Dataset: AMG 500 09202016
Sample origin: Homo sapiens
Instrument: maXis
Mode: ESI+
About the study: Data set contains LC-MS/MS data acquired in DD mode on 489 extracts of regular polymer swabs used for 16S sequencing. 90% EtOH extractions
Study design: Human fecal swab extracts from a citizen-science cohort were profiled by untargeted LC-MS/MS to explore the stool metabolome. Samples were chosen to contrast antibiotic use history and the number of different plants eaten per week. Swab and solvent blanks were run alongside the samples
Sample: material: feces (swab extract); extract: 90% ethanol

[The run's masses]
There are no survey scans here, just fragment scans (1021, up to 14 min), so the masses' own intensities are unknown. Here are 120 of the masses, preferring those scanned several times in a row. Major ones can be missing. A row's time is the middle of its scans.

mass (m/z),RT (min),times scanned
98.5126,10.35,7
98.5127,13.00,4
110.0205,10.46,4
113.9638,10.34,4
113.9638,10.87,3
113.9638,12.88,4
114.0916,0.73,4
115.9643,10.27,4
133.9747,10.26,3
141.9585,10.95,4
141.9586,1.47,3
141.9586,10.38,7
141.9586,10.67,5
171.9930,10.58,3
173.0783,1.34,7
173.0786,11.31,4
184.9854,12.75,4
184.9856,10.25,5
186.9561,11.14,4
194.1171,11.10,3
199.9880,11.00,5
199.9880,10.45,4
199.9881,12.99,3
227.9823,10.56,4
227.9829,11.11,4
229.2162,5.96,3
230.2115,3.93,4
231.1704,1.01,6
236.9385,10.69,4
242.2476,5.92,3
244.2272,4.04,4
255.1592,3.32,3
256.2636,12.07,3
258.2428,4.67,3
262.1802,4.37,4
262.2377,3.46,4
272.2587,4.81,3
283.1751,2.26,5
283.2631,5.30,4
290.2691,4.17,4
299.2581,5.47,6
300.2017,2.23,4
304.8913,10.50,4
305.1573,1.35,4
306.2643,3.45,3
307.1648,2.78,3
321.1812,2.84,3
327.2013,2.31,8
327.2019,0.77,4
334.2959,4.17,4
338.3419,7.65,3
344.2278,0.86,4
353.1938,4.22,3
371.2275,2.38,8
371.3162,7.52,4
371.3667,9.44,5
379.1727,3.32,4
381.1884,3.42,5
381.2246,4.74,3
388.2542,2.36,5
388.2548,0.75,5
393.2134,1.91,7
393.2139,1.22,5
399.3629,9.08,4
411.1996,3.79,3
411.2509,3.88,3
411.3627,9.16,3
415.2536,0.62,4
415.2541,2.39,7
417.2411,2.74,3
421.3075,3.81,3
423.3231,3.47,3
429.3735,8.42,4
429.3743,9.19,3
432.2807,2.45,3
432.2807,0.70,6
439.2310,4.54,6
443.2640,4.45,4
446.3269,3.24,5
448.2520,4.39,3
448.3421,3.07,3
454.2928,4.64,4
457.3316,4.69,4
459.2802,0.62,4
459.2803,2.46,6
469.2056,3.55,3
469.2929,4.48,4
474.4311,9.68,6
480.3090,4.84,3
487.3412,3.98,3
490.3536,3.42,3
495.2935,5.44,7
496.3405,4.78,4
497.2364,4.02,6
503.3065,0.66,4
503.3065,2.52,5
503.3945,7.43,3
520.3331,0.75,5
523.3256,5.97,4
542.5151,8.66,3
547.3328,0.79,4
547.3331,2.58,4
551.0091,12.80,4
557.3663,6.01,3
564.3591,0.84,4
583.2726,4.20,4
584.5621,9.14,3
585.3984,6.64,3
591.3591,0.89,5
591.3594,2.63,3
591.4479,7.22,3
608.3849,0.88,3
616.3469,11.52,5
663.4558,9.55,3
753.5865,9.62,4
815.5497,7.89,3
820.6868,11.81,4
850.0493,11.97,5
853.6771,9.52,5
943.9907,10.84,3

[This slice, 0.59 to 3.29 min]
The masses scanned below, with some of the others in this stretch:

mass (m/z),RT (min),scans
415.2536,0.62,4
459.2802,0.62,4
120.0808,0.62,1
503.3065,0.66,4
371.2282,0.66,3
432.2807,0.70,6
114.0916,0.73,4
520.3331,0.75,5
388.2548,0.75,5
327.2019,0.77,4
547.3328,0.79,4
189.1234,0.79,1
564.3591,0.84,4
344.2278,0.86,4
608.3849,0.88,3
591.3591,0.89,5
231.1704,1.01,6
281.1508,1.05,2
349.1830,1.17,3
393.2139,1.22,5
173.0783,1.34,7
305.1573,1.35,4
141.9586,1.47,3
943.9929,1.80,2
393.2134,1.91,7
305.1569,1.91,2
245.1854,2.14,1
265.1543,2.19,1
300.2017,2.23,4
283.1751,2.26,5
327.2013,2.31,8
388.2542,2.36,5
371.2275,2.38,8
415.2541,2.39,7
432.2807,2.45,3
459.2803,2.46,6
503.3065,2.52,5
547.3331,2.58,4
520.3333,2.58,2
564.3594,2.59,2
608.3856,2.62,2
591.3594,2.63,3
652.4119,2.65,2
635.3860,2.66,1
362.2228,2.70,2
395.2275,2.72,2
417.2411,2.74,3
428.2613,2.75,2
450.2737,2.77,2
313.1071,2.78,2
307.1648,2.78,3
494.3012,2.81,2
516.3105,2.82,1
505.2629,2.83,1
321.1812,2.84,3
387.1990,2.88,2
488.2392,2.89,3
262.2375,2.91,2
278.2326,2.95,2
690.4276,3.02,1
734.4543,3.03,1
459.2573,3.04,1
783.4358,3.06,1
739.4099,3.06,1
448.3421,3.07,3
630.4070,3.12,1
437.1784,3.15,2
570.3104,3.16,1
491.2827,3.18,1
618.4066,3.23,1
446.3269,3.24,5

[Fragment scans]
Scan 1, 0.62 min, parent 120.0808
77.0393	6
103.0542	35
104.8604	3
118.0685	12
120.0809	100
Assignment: Ion formula C8H10N+; adduct and structure open. (p = 1.00).
Fragment ions:
- m/z 77.0393 C6H5+ (C2H5N lost)
- m/z 103.0542 C8H7+ (NH3 lost)
- m/z 120.0809 C8H10N+ (precursor)

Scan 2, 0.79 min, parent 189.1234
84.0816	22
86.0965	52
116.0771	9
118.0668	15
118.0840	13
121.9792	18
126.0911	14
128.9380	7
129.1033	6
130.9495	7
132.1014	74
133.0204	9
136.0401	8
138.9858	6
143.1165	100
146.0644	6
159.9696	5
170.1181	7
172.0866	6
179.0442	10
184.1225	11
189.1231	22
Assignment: Ion C8H17N2O3+, likely [M+H]+ of C8H16N2O3; structure open.

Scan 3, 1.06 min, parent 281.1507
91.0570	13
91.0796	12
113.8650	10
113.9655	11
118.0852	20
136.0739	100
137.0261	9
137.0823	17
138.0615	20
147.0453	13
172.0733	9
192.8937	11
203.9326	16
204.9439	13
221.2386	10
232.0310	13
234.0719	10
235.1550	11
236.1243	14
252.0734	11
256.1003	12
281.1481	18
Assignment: Tentative composition C14H21N2O4+. A better scan would help confirm this.

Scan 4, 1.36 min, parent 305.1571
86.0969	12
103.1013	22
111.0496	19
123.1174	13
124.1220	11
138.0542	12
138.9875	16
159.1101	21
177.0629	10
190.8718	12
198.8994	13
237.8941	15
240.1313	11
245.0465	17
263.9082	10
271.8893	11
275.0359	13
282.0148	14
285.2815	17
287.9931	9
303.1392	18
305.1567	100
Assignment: Low-mass fragments fit 123.1174 C9H15+, 86.0969 C5H12N+. Possible markers: 86.0969 (leucine or isoleucine immonium).

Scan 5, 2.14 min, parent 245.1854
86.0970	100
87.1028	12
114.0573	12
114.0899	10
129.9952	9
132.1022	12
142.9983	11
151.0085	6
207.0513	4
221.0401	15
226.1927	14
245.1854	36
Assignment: Ion C12H25N2O3+, likely [M+H]+ of C12H24N2O3; structure open. (p = 0.95). Class: Carboxylic acids and derivatives.
Fragment ions:
- m/z 86.0970 C5H12N+
- m/z 132.1022 C6H14NO2+
- m/z 245.1854 C12H25N2O3+ (precursor)
Chance of each structure for C12H24N2O3 [M+H]+:
- 30% Leucylleucine, CC(C)CC(N)C(=O)NC(CC(C)C)C(=O)O
- 70% none of these

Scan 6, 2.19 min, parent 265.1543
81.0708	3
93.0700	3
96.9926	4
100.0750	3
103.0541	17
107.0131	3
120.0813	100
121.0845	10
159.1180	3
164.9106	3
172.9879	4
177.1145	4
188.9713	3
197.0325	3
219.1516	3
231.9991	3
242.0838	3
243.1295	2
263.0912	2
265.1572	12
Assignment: Tentatively Phenylalanylvaline, CC(C)C(NC(=O)C(N)Cc1ccccc1)C(=O)O or a related isomer (C14H20N2O3, [M+H]+). (p = 0.65). Class: Carboxylic acids and derivatives.
Fragment ions:
- m/z 103.0541 C8H7+
- m/z 120.0813 C8H10N+
- m/z 265.1572 C14H21N2O3+ (precursor)

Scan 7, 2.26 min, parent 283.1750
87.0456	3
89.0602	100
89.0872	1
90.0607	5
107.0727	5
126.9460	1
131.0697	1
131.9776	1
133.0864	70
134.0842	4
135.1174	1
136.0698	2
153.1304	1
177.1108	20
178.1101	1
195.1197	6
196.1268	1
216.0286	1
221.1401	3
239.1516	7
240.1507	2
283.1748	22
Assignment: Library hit: Hexaethylene glycol; C12H26O7; [M+H]+; OCCOCCOCCOCCOCCOCCO.
Fragment ions:
- m/z 89.0602 C4H9O2+ (piece *CCOCCO)
- m/z 133.0864 C6H13O3+ (piece *CCOCCOCCO)
- m/z 283.1748 C12H27O7+ (precursor)

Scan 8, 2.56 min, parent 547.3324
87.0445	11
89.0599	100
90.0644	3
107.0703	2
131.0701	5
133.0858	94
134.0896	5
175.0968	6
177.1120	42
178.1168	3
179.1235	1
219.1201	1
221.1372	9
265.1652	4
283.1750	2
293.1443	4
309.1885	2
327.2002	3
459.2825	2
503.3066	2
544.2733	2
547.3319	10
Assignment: Ion formula C24H51O13+; adduct and structure open. (p = 0.99). Class: Organooxygen compounds.
Fragment ions:
- m/z 87.0445 C4H7O2+
- m/z 89.0599 C4H9O2+
- m/z 131.0701 C6H11O3+
- m/z 133.0858 C6H13O3+
- m/z 175.0968 C8H15O4+
- m/z 177.1120 C8H17O4+
- m/z 547.3319 C24H51O13+ (precursor)

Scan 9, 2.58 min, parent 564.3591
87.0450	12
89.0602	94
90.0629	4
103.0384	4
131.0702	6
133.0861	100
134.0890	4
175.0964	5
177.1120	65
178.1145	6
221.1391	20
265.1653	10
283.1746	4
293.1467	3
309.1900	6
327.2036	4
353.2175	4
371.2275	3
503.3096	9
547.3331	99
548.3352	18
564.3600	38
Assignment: Level 2: dodecaethylene glycol | C24H50O13 | [M+NH4]+ | O(CCOCCO)CCOCCOCCOCCOCCOCCOCCOCCOCCOCCO.
Fragment ions:
- m/z 87.0450 C4H7O2+
- m/z 89.0602 C4H9O2+ (piece *CCOCCO)
- m/z 131.0702 C6H11O3+
- m/z 133.0861 C6H13O3+ (piece *CCOCCOCCO)
- m/z 175.0964 C8H15O4+
- m/z 177.1120 C8H17O4+ (piece *CCOCCOCCOCCO)
- m/z 221.1391 C10H21O5+ (piece *CCOCCOCCOCCOCCO)
- m/z 265.1653 C12H25O6+ (piece *CCOCCOCCOCCOCCOCCO)
- m/z 309.1900 C14H29O7+ (piece *CCOCCOCCOCCOCCOCCOCCO)
- m/z 547.3331 C24H51O13+ (NH3 lost)
- m/z 564.3600 C24H54NO13+ (precursor)

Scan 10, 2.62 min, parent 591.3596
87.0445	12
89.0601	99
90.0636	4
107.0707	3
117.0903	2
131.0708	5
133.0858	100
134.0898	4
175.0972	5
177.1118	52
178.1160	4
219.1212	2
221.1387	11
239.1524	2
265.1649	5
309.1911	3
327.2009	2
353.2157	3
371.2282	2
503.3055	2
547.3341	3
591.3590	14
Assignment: C26H54O14, seen as [M+H]+. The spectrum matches HO-PEG13-OH, OCCOCCOCCOCCOCCOCCOCCOCCOCCOCCOCCOCCOCCO (MSI level 2).
Fragment ions:
- m/z 87.0445 C4H7O2+
- m/z 89.0601 C4H9O2+ (piece *CCOCCO)
- m/z 117.0903 C6H13O2+
- m/z 131.0708 C6H11O3+
- m/z 133.0858 C6H13O3+ (piece *CCOCCOCCO)
- m/z 175.0972 C8H15O4+
- m/z 177.1118 C8H17O4+ (piece *CCOCCOCCOCCO)
- m/z 221.1387 C10H21O5+ (piece *CCOCCOCCOCCOCCO)
- m/z 265.1649 C12H25O6+ (piece *CCOCCOCCOCCOCCOCCO)
- m/z 591.3590 C26H55O14+ (precursor)

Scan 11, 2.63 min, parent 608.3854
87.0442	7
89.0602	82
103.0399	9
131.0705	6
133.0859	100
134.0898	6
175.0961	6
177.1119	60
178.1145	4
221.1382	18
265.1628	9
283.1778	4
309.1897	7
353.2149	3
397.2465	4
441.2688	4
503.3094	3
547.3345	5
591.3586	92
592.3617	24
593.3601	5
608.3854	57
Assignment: Appears at about the same time as scan 10, and together they fit one molecule, C26H54O14, as [M+H]+ there and [M+NH4]+ here. Level 3: C26H54O14 | [M+NH4]+ | HO-PEG13-OH or isomer | OCCOCCOCCOCCOCCOCCOCCOCCOCCOCCOCCOCCOCCO.
Fragment ions:
- m/z 87.0442 C4H7O2+
- m/z 89.0602 C4H9O2+
- m/z 133.0859 C6H13O3+
- m/z 177.1119 C8H17O4+
- m/z 221.1382 C10H21O5+
- m/z 608.3854 C26H58NO14+ (precursor)

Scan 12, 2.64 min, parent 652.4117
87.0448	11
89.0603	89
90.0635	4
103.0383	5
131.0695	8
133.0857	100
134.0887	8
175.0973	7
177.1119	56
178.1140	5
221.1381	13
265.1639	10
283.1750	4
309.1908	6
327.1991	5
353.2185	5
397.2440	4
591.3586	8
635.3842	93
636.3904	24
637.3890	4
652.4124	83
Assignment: Tentative: HO-PEG14-OH (C28H58O15, [M+NH4]+), OCCOCCOCCOCCOCCOCCOCCOCCOCCOCCOCCOCCOCCOCCO, or a close isomer.
Fragment ions:
- m/z 87.0448 C4H7O2+
- m/z 89.0603 C4H9O2+
- m/z 131.0695 C6H11O3+
- m/z 133.0857 C6H13O3+
- m/z 175.0973 C8H15O4+
- m/z 177.1119 C8H17O4+
- m/z 221.1381 C10H21O5+
- m/z 353.2185 C16H33O8+
- m/z 652.4124 C28H62NO15+ (precursor)

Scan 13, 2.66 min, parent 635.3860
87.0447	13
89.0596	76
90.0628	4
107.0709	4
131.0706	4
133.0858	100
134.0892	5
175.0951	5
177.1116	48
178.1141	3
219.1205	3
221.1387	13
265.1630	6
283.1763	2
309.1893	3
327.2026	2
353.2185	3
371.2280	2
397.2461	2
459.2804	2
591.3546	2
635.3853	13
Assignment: Appears at about the same time as scan 12, and together they fit one molecule, C28H58O15, as [M+NH4]+ there and [M+H]+ here. Likely HO-PEG14-OH, OCCOCCOCCOCCOCCOCCOCCOCCOCCOCCOCCOCCOCCOCCO (C28H58O15, [M+H]+). (p = 0.80). Class: Organooxygen compounds.
Fragment ions:
- m/z 87.0447 C4H7O2+
- m/z 89.0596 C4H9O2+ (piece *CCOCCO)
- m/z 131.0706 C6H11O3+
- m/z 133.0858 C6H13O3+ (piece *CCOCCOCCO)
- m/z 177.1116 C8H17O4+ (piece *CCOCCOCCOCCO)
- m/z 221.1387 C10H21O5+ (piece *CCOCCOCCOCCOCCO)
- m/z 635.3853 C28H59O15+ (precursor)
Chance of each structure for C28H58O15 [M+H]+:
- 80% HO-PEG14-OH, OCCOCCOCCOCCOCCOCCOCCOCCOCCOCCOCCOCCOCCOCCO
- 20% none of these

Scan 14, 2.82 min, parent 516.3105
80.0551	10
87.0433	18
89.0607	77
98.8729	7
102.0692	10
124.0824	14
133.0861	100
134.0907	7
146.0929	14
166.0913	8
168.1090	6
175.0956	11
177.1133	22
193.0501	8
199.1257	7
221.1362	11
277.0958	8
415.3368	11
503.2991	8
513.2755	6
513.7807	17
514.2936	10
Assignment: Low-mass fragments fit 146.0929 C5H12N3O2+, 133.0861 C6H13O3+. Possible markers: 133.0861 (polyethylene glycol unit).

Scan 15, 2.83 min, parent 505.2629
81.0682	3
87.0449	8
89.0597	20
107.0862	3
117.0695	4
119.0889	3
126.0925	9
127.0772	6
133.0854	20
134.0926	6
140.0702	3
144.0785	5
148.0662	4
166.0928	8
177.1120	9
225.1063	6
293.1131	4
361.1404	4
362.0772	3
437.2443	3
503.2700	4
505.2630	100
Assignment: Low-mass fragments fit 117.0695 C9H9+, 107.0862 C8H11+, 89.0597 C4H9O2+. Possible markers: 89.0597 (polyethylene glycol unit).

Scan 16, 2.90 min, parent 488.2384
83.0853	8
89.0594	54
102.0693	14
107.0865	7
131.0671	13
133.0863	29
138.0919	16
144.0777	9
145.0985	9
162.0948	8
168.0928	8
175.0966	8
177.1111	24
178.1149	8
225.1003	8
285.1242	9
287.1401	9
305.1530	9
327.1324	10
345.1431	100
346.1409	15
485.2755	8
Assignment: Low-mass fragments fit 138.0919 C8H12NO+, 133.0863 C6H13O3+, 89.0594 C4H9O2+, 83.0853 C6H11+. Possible markers: 133.0863 (polyethylene glycol unit), 89.0594 (polyethylene glycol unit).

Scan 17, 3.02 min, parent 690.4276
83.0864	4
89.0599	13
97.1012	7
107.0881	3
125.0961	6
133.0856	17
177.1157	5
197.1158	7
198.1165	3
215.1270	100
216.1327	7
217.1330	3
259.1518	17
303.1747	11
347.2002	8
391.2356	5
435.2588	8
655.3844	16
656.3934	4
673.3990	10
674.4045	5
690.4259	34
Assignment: Ion C31H64NO15+, likely [M+NH4]+ of C31H60O15; structure open. (p = 0.92).
Fragment ions:
- m/z 89.0599 C4H9O2+
- m/z 97.1012 C7H13+
- m/z 125.0961 C8H13O+
- m/z 133.0856 C6H13O3+
- m/z 215.1270 C11H19O4+
- m/z 303.1747 C22H23O+
- m/z 347.2002 C24H27O2+
- m/z 673.3990 C31H61O15+ (NH3 lost)
- m/z 690.4259 C31H64NO15+ (precursor)
Chance of each structure for C31H60O15 [M+NH4]+:
- 19% O=C(O)CCCCCCCC(=O)OCCOCCOCCOCCOCCOCCOCCOCCOCCOCCOCCO (in silico)
- 81% none of these

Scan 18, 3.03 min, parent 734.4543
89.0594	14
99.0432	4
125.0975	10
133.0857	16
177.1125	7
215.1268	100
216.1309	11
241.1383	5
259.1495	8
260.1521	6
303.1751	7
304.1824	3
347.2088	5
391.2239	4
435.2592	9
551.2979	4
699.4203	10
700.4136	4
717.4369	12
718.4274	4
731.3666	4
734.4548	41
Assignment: Tentative composition C33H68NO16+. A better scan would help confirm this.

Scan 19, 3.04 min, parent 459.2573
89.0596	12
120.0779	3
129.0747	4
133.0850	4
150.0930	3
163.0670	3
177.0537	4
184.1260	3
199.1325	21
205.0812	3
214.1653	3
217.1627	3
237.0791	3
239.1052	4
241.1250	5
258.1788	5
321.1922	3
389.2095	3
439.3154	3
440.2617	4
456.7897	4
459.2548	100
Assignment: Low-mass fragments fit 89.0596 C4H9O2+. Possible markers: 89.0596 (polyethylene glycol unit).

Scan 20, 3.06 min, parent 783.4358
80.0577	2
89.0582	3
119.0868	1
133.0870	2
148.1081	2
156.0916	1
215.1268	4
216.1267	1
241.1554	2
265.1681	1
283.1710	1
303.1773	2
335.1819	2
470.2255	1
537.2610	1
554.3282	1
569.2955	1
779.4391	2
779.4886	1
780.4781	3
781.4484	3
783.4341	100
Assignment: Tentative composition C35H68NaO17+. This ion alone may not settle the call.

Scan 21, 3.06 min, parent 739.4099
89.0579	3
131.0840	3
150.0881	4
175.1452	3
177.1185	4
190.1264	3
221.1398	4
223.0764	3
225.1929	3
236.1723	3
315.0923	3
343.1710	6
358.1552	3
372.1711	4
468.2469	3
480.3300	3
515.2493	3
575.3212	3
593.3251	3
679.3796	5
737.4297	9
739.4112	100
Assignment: Ion formula C33H64NaO16+; adduct and structure open. This ion alone may not settle the call.

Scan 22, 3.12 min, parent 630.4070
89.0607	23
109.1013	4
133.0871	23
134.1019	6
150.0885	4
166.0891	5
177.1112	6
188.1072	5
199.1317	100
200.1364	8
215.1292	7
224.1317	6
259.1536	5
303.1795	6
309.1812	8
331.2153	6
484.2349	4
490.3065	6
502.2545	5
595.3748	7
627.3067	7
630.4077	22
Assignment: Tentative composition C29H60NO13+. This spectrum alone may not be enough to confirm it.

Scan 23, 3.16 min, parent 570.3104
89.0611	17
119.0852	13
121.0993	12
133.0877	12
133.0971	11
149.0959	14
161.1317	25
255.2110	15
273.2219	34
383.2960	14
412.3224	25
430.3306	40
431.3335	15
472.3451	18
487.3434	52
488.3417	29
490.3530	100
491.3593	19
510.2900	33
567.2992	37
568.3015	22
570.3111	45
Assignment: Tentative composition C29H48NO8S+. (p = 0.80).
Fragment ions:
- m/z 119.0852 C9H11+
- m/z 149.0959 C10H13O+
- m/z 161.1317 C12H17+
- m/z 255.2110 C19H27+
- m/z 273.2219 C19H29O+
- m/z 383.2960 C26H39O2+
- m/z 412.3224 C27H42NO2+
- m/z 430.3306 C27H44NO3+
- m/z 490.3530 C29H48NO5+ (SO3 lost)
- m/z 510.2900 C27H44NO6S+ (C2H4O2 lost)
- m/z 570.3111 C29H48NO8S+ (precursor)

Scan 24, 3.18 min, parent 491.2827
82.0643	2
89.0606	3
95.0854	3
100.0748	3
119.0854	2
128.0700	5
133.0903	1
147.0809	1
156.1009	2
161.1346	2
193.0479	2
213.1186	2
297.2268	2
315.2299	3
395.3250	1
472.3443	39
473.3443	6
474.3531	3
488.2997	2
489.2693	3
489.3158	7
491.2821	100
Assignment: Tentative composition C22H44NaO10+. This ion alone may not settle the call.

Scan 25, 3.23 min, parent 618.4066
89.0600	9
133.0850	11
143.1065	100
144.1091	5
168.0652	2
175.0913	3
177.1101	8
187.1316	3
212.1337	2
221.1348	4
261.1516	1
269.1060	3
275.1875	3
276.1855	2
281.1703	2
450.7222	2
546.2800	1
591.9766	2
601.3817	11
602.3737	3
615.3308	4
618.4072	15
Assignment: Tentatively CCCCCC(=O)OCCOCCOCCOCCOCCOCCOCCOCCOCCOCCOCCO (C28H56O13, [M+NH4]+). (p = 0.69).
Fragment ions:
- m/z 89.0600 C4H9O2+
- m/z 143.1065 C8H15O2+
- m/z 601.3817 C28H57O13+ (NH3 lost)
- m/z 618.4072 C28H60NO13+ (precursor)
Chance of each structure for C28H56O13 [M+NH4]+:
- 69% CCCCCC(=O)OCCOCCOCCOCCOCCOCCOCCOCCOCCOCCOCCO
- 3% CCC(C)(C)C(=O)OCCOCCOCCOCCOCCOCCOCCOCCOCCOCCOCCO
- 28% none of these

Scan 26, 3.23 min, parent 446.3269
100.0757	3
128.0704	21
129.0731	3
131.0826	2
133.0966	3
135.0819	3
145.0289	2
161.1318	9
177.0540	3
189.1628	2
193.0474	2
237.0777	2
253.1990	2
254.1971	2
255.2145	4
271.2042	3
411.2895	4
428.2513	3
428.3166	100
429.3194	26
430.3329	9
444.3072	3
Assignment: Ion formula C27H44NO4+; adduct and structure open. (p = 1.00). Class: Steroids and steroid derivatives.
Fragment ions:
- m/z 128.0704 C6H10NO2+
- m/z 161.1318 C12H17+
- m/z 411.2895 C27H39O3+ (H2O + NH3 lost)
- m/z 428.3166 C27H42NO3+ (H2O lost)

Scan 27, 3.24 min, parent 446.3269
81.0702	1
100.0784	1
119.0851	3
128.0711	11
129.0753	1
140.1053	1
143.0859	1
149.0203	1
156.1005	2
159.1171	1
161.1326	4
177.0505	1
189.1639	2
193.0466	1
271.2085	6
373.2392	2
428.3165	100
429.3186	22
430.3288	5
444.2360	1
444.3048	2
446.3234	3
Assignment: Ion formula C27H44NO4+; adduct and structure open. (p = 1.00). Class: Steroids and steroid derivatives.
Fragment ions:
- m/z 128.0711 C6H10NO2+
- m/z 428.3165 C27H42NO3+ (H2O lost)
- m/z 446.3234 C27H44NO4+ (precursor)

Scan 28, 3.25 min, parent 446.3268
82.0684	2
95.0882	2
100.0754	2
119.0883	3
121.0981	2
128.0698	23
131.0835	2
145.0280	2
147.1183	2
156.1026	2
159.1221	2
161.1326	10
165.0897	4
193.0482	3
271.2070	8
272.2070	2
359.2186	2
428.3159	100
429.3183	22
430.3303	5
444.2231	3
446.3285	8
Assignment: Ion formula C27H44NO4+; adduct and structure open. (p = 1.00). Class: Steroids and steroid derivatives.
Fragment ions:
- m/z 128.0698 C6H10NO2+
- m/z 161.1326 C12H17+
- m/z 428.3159 C27H42NO3+ (H2O lost)
- m/z 446.3285 C27H44NO4+ (precursor)

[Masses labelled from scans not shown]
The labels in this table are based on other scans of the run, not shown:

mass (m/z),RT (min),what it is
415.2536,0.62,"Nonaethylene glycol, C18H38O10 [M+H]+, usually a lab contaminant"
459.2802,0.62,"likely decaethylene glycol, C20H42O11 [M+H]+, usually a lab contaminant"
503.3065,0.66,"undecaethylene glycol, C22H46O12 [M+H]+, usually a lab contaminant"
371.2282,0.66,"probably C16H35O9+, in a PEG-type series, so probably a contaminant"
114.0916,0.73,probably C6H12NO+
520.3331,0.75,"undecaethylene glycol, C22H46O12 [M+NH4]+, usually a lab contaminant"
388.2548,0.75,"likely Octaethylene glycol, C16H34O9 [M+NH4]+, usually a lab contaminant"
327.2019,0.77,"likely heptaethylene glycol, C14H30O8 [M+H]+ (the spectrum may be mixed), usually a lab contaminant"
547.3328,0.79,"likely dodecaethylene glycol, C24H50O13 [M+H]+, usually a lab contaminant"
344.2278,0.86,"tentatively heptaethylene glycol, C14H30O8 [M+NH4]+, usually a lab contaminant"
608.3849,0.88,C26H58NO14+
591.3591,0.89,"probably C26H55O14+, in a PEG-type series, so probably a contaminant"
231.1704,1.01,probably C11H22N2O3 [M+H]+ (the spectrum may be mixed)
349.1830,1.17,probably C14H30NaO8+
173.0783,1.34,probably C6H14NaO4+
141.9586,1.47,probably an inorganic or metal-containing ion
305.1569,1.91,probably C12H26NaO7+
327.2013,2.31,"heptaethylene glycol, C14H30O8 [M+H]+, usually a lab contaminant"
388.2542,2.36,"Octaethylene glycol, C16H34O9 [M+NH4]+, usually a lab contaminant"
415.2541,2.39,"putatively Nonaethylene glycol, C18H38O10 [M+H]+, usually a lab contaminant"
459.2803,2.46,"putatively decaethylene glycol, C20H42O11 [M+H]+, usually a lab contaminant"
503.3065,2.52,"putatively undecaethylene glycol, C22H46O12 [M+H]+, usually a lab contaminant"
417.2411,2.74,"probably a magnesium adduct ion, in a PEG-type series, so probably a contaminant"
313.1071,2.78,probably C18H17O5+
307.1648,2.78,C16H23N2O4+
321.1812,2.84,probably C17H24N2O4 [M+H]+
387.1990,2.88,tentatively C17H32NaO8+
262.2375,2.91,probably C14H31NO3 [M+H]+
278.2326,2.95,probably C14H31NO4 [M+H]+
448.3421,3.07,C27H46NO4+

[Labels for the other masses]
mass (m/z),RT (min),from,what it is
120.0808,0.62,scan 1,C8H10N+
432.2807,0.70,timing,"probably [M+NH4]+ of the molecule that gives 415.2536 (Nonaethylene glycol), usually a lab contaminant"
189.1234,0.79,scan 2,probably C8H16N2O3 [M+H]+
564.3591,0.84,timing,"probably [M+NH4]+ of the molecule that gives 547.3328 (likely dodecaethylene glycol), usually a lab contaminant"
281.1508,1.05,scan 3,tentatively C14H21N2O4+
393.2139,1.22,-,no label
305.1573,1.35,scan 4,no label
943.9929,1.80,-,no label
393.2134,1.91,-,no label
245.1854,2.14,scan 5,probably C12H24N2O3 [M+H]+
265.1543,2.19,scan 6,"tentatively Phenylalanylvaline or an isomer, C14H20N2O3 [M+H]+"
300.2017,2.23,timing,"probably [M+NH4]+ of the molecule that gives 283.1751 (putatively Hexaethylene glycol), usually a lab contaminant"
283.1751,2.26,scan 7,"putatively Hexaethylene glycol, C12H26O7 [M+H]+, usually a lab contaminant"
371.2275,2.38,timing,"probably [M+H]+ of the molecule that gives 388.2542 (Octaethylene glycol), usually a lab contaminant"
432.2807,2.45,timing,"probably [M+NH4]+ of the molecule that gives 415.2541 (putatively Nonaethylene glycol), usually a lab contaminant"
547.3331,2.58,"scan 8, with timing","probably [M+H]+ of the molecule that gives 564.3594 (putatively dodecaethylene glycol), usually a lab contaminant"
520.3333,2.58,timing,"probably [M+NH4]+ of the molecule that gives 503.3065 (putatively undecaethylene glycol), usually a lab contaminant"
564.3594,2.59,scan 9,"putatively dodecaethylene glycol, C24H50O13 [M+NH4]+, usually a lab contaminant"
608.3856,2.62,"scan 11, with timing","probably [M+NH4]+ of the molecule that gives 591.3594 (putatively HO-PEG13-OH), usually a lab contaminant"
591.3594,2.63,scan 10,"putatively HO-PEG13-OH, C26H54O14 [M+H]+, usually a lab contaminant"
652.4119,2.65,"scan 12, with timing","probably [M+NH4]+ of the molecule that gives 635.3860 (likely HO-PEG14-OH), usually a lab contaminant"
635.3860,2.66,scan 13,"likely HO-PEG14-OH, C28H58O15 [M+H]+, usually a lab contaminant"
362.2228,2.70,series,"probably an ethoxylated polymer, in a series 44.026 Da apart in neutral mass"
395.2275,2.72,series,"probably an ethoxylated polymer, in a series 44.026 Da apart in neutral mass"
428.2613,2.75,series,"probably an ethoxylated polymer, in a series 44.026 Da apart in neutral mass"
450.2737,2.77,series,"probably an ethoxylated polymer, in a series 44.026 Da apart in neutral mass"
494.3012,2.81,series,"probably an ethoxylated polymer, in a series 44.026 Da apart in neutral mass"
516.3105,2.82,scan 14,no label
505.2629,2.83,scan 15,no label
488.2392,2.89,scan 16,no label
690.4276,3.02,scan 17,probably C31H60O15 [M+NH4]+
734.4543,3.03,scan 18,tentatively C33H68NO16+
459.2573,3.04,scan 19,no label
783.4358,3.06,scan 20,tentatively C35H68NaO17+
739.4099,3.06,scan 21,probably C33H64NaO16+
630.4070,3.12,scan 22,tentatively C29H60NO13+
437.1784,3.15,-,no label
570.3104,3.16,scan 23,tentatively C29H48NO8S+
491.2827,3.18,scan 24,tentatively C22H44NaO10+
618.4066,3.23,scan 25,"tentatively CCCCCC(=O)OCCOCCOCCOCCOCCOCCOCCOCCOCCOCCOCCO, C28H56O13 [M+NH4]+, usually a lab contaminant"
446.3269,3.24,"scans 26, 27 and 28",C27H44NO4+

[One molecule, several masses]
- At 0.62 min, 2 masses probably come from one molecule, Nonaethylene glycol (C18H38O10), usually a lab contaminant: 415.2536 [M+H]+ and 432.2807 [M+NH4]+.
- At 0.79 min, 2 masses probably come from one molecule, likely dodecaethylene glycol (C24H50O13), usually a lab contaminant: 547.3328 [M+H]+ and 564.3591 [M+NH4]+.
- At 2.26 min, 2 masses probably come from one molecule, putatively Hexaethylene glycol (C12H26O7), usually a lab contaminant: 283.1751 [M+H]+ and 300.2017 [M+NH4]+.
- At 2.36 min, 2 masses probably come from one molecule, Octaethylene glycol (C16H34O9), usually a lab contaminant: 388.2542 [M+NH4]+ and 371.2275 [M+H]+.
- At 2.39 min, 2 masses probably come from one molecule, putatively Nonaethylene glycol (C18H38O10), usually a lab contaminant: 415.2541 [M+H]+ and 432.2807 [M+NH4]+.
- At 2.52 min, 2 masses probably come from one molecule, putatively undecaethylene glycol (C22H46O12), usually a lab contaminant: 503.3065 [M+H]+ and 520.3333 [M+NH4]+.
- At 2.59 min, 2 masses probably come from one molecule, putatively dodecaethylene glycol (C24H50O13), usually a lab contaminant: 564.3594 [M+NH4]+ and 547.3331 [M+H]+.
- At 2.63 min, 2 masses probably come from one molecule, putatively HO-PEG13-OH (C26H54O14), usually a lab contaminant: 591.3594 [M+H]+ and 608.3856 [M+NH4]+.
- At 2.66 min, 2 masses probably come from one molecule, likely HO-PEG14-OH (C28H58O15), usually a lab contaminant: 635.3860 [M+H]+ and 652.4119 [M+NH4]+.